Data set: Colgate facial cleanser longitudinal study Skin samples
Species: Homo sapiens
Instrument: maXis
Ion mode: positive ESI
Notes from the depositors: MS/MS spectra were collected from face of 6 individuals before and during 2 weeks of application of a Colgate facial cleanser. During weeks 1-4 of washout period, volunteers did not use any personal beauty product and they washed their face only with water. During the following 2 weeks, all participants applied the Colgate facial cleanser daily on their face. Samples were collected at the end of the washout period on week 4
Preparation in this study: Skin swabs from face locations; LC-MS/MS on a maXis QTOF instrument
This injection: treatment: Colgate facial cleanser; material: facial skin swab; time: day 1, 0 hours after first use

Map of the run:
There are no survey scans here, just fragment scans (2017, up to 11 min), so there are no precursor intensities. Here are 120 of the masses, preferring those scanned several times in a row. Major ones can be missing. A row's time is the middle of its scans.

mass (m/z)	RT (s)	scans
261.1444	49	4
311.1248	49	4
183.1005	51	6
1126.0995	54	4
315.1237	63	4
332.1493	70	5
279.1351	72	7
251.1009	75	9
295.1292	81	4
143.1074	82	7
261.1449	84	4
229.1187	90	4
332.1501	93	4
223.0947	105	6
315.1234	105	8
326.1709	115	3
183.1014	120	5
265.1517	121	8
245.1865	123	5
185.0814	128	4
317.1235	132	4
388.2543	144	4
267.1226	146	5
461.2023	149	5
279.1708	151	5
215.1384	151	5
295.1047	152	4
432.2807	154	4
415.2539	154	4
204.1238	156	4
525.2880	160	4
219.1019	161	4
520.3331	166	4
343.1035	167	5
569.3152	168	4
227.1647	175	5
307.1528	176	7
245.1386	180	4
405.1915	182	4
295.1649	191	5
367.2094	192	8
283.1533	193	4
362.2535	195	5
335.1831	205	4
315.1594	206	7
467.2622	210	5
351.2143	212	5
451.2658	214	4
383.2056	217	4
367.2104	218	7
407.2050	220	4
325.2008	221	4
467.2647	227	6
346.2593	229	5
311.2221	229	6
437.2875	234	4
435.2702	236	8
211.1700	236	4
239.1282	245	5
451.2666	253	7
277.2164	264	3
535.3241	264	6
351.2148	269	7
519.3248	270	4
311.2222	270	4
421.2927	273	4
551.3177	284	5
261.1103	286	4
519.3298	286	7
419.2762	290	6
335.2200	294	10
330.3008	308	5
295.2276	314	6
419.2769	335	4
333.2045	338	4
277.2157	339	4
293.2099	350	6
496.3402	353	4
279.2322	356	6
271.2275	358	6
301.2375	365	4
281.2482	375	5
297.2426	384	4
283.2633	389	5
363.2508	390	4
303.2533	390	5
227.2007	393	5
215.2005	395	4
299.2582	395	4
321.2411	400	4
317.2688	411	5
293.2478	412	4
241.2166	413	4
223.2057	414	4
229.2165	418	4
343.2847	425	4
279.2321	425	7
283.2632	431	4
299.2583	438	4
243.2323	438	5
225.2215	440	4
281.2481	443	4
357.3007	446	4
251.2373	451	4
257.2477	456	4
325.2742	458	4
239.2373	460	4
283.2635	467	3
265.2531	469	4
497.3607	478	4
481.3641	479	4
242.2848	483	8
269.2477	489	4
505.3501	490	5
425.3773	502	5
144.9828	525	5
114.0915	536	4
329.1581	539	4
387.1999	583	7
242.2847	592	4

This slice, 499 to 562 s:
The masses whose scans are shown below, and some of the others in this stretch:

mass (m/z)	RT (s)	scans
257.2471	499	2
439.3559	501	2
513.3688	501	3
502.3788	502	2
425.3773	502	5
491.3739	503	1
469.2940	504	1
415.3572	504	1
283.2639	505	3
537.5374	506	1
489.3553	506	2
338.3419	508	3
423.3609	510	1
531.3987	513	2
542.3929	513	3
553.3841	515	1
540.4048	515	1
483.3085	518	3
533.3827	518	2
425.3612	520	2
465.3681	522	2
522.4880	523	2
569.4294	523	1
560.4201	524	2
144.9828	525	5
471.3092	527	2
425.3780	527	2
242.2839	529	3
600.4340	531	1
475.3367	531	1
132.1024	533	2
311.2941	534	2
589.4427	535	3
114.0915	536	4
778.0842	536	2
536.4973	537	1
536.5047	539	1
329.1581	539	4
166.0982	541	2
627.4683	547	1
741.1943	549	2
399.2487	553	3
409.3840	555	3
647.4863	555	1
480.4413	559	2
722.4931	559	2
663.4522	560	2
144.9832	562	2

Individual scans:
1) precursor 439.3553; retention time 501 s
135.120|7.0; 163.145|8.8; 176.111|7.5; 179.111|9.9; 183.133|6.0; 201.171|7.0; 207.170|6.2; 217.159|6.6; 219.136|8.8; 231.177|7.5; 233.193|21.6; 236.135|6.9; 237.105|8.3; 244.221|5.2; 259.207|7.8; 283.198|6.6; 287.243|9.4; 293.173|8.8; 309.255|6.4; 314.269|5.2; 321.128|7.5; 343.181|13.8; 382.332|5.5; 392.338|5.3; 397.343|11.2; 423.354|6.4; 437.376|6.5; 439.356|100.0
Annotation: Tentative composition C30H47O2+.

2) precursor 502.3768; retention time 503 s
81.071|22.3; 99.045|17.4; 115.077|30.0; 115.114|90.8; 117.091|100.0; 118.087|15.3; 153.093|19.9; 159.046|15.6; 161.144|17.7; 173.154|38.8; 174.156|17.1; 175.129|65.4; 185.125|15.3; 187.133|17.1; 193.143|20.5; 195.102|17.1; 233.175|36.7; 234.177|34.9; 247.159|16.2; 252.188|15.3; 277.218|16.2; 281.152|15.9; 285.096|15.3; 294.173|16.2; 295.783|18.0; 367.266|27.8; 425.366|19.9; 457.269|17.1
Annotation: By mass alone: 173.154 C10H21O2+, 118.087 C5H12NO2+. No confident formula. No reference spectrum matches.

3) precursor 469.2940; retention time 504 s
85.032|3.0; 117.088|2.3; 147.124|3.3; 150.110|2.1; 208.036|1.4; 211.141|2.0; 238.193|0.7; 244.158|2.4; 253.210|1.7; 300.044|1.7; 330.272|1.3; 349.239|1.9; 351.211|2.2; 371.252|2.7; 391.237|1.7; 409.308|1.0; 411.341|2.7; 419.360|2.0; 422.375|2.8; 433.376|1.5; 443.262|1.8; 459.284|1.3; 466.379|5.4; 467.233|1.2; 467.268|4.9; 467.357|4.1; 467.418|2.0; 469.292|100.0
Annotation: Tentative composition C27H42NaO5+. This ion alone may not settle the call.

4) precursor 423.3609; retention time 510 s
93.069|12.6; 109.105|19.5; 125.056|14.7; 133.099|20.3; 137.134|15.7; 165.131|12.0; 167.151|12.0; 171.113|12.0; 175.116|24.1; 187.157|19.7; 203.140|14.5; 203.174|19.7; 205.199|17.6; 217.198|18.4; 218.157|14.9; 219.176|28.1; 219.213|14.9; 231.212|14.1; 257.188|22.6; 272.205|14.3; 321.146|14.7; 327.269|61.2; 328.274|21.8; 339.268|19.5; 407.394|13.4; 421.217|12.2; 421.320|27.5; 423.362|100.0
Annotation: Tentative composition C30H47O+.

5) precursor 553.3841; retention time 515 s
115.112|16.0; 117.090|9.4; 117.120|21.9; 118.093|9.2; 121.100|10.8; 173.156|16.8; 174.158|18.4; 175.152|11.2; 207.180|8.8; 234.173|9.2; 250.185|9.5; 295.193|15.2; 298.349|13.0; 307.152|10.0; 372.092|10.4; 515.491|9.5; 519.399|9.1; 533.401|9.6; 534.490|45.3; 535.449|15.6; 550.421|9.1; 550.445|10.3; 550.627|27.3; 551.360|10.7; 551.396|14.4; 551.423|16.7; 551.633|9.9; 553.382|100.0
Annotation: Losses from the precursor: H2S to 519.399. By mass alone: 115.112 C7H15O+. No confident formula. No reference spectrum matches.

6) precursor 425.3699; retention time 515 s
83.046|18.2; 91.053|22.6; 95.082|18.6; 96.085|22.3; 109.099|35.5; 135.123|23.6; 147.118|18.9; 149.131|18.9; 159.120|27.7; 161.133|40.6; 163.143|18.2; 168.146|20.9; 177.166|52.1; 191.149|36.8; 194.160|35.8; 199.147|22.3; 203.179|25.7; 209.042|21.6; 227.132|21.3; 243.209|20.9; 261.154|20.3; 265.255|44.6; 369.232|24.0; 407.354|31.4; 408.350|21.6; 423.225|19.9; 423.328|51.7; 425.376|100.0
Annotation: Tentative composition C25H49N2O3+. This scan alone may not settle the call.

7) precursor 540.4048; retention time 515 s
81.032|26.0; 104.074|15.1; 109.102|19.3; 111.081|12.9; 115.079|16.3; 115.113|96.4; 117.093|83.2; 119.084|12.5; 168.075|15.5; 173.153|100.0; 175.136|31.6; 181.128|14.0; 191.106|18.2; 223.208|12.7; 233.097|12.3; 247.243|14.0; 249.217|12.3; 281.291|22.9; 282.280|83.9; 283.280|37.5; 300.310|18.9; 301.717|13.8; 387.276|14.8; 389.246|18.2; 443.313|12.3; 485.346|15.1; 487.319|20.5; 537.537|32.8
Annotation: By mass alone: 115.113 C7H15O+, 111.081 C7H11O+. No confident formula. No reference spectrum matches.

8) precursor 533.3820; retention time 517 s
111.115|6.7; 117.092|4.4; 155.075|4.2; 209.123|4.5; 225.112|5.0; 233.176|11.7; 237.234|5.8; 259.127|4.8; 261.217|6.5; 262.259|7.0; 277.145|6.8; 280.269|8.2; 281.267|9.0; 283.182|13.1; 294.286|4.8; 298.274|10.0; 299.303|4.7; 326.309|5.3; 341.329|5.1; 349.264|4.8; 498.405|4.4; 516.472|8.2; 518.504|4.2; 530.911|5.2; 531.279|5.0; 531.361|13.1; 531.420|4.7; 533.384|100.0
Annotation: By mass alone: 117.092 C6H13O2+. No confident formula. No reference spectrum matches.

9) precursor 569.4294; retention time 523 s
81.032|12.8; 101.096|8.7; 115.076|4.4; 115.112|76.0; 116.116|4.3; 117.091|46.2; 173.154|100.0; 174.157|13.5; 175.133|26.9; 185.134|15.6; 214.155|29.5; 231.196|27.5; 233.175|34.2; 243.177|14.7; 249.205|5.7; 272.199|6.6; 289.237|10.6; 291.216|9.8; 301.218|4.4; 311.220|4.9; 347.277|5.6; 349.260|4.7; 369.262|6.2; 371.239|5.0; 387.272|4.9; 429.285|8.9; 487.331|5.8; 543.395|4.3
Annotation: Tentative composition C29H61O10+.
Assigned peaks:
- 81.032: C5H5O+
- 101.096: C6H13O+
- 115.076: C6H11O2+
- 115.112: C7H15O+
- 117.091: C6H13O2+
- 173.154: C10H21O2+
- 175.133: C9H19O3+
- 231.196: C13H27O3+
- 233.175: C12H25O4+
- 249.205: C13H29O4+
- 289.237: C16H33O4+
- 291.216: C15H31O5+
- 301.218: C20H29O2+
- 311.220: C18H31O4+
- 347.277: C19H39O5+
- 349.260: C18H37O6+

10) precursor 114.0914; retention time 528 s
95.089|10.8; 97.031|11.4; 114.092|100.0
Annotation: The ion is C6H12NO+. This scan alone may not settle the call.

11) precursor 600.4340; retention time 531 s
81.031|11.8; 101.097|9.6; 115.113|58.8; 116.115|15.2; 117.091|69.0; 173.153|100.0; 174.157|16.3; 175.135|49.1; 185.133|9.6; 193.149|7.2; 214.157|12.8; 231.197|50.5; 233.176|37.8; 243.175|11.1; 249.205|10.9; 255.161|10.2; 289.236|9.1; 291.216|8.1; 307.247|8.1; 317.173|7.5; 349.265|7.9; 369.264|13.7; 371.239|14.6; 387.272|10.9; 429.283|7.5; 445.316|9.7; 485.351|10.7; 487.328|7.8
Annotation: By mass alone: 117.091 C6H13O2+, 101.097 C6H13O+. No confident formula. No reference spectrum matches.

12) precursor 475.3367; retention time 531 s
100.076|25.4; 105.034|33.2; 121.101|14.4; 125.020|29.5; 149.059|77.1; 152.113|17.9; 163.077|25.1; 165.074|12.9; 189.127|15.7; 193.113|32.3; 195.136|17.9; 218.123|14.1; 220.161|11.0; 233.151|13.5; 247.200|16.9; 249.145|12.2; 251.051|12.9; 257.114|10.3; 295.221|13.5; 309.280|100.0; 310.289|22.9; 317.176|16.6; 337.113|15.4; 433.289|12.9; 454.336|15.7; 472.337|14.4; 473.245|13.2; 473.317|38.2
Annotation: Tentative composition C29H47O5+. This scan alone may not settle the call.

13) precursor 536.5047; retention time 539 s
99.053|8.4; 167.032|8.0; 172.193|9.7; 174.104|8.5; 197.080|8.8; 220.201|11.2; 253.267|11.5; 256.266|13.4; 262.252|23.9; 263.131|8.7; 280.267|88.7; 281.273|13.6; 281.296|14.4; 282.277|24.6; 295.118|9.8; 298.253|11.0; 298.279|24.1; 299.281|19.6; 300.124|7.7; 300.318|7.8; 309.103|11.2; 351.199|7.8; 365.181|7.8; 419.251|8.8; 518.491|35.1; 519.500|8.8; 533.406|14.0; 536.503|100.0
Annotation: Tentative composition C34H66NO3+.

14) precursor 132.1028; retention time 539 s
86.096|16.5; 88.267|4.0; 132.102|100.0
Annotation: Tentative composition C6H14NO2+. This scan alone may not settle the call.
Possible structures for C6H13NO2 [M+H]+ (probability):
- Leucine, CC(C)CC(N)C(=O)O, p=45%
- Isoleucine, CCC(C)C(N)C(=O)O, p=3%
- not listed, p=52%
Assigned peaks:
- 86.096: C5H12N+ (CH2O2 lost)
- 132.102: precursor

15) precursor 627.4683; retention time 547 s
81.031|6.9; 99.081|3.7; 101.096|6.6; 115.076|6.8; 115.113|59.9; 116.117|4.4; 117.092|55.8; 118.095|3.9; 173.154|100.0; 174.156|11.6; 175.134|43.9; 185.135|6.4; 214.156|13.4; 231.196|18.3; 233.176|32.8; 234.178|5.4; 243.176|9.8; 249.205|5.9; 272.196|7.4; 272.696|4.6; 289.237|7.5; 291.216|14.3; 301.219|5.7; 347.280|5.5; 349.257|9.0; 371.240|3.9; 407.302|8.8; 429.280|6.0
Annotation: Tentative composition C32H67O11+.
Assigned peaks:
- 101.096: C6H13O+
- 115.076: C6H11O2+
- 117.092: C6H13O2+
- 173.154: C10H21O2+
- 175.134: C9H19O3+
- 231.196: C13H27O3+
- 233.176: C12H25O4+
- 243.176: C17H23O+
- 249.205: C13H29O4+
- 289.237: C16H33O4+
- 291.216: C15H31O5+
- 347.280: C19H39O5+
- 349.257: C18H37O6+
- 407.302: C21H43O7+

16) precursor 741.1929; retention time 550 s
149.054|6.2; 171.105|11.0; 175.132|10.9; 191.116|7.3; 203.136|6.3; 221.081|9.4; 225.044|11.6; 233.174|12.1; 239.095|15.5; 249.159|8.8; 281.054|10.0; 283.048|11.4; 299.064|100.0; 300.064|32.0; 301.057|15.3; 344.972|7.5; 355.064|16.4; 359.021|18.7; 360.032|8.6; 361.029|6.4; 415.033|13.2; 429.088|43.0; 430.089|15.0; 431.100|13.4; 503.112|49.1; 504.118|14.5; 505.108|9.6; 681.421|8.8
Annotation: Reads as siloxane background ion. This scan alone may not settle the call.

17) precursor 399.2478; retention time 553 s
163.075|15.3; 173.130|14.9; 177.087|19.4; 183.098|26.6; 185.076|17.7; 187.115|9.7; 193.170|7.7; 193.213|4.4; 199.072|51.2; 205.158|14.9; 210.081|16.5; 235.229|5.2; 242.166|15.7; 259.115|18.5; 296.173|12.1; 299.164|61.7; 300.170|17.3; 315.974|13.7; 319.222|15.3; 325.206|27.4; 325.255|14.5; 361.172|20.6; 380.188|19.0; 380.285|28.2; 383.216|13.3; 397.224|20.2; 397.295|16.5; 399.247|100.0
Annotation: Tentative composition C18H40O7P+. This scan alone may not settle the call.

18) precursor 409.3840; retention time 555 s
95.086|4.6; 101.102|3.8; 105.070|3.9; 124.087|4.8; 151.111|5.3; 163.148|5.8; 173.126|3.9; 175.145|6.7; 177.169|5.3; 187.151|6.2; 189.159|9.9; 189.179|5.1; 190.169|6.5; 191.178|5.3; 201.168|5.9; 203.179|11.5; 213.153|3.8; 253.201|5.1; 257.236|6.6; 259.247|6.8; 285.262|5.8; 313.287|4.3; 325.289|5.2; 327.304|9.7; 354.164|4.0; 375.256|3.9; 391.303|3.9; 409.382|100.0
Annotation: Tentative composition C30H49+. This scan alone may not settle the call.

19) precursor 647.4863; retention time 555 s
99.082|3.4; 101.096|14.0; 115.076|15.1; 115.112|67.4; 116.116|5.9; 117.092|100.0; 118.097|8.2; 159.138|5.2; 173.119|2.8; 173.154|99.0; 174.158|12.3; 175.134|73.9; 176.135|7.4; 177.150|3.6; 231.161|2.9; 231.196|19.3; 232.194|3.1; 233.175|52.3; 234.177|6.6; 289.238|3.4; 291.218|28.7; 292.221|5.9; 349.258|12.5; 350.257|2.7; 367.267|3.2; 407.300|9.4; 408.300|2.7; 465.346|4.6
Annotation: By mass alone: 117.092 C6H13O2+, 115.112 C7H15O+, 115.076 C6H11O2+. No confident formula. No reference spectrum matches.

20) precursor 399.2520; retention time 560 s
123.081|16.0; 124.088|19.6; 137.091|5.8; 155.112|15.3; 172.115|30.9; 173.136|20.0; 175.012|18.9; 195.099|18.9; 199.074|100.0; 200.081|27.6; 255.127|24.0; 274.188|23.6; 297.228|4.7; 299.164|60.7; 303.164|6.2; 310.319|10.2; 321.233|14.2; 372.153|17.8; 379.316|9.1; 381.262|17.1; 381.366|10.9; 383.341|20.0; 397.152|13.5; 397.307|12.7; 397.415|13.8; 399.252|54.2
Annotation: Tentative composition C25H35O4+.

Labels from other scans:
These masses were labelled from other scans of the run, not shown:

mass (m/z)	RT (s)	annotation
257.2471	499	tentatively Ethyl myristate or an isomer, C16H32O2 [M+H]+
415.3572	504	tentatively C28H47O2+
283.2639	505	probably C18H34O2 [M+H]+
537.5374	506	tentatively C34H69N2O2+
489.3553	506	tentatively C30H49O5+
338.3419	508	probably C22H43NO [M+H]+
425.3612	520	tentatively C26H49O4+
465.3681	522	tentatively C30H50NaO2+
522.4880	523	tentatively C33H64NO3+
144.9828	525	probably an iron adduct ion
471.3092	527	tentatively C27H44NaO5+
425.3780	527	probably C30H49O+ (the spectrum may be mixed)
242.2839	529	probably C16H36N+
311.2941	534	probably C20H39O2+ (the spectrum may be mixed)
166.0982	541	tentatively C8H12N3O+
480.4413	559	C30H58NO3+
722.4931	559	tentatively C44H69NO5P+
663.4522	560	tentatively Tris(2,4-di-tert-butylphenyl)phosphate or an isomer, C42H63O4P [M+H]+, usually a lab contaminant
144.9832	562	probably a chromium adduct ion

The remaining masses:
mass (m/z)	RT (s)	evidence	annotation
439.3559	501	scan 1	tentatively C30H47O2+
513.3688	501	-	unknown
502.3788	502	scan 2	unknown
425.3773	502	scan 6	tentatively C25H49N2O3+
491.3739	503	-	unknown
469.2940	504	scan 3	tentatively C27H42NaO5+
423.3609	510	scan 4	tentatively C30H47O+
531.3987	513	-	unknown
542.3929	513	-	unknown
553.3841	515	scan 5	unknown
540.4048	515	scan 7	unknown
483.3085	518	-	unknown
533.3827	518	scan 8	unknown
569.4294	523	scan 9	tentatively C29H61O10+
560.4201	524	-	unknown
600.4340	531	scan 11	unknown
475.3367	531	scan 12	tentatively C29H47O5+
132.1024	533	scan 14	tentatively C6H14NO2+
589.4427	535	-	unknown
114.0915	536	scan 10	probably C6H12NO+
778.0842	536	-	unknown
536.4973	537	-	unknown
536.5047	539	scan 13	tentatively C34H66NO3+
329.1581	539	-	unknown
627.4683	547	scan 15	tentatively C32H67O11+
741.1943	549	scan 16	probably a siloxane background ion
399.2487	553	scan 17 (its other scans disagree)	tentatively C18H40O7P+
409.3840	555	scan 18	tentatively C30H49+
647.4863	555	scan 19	unknown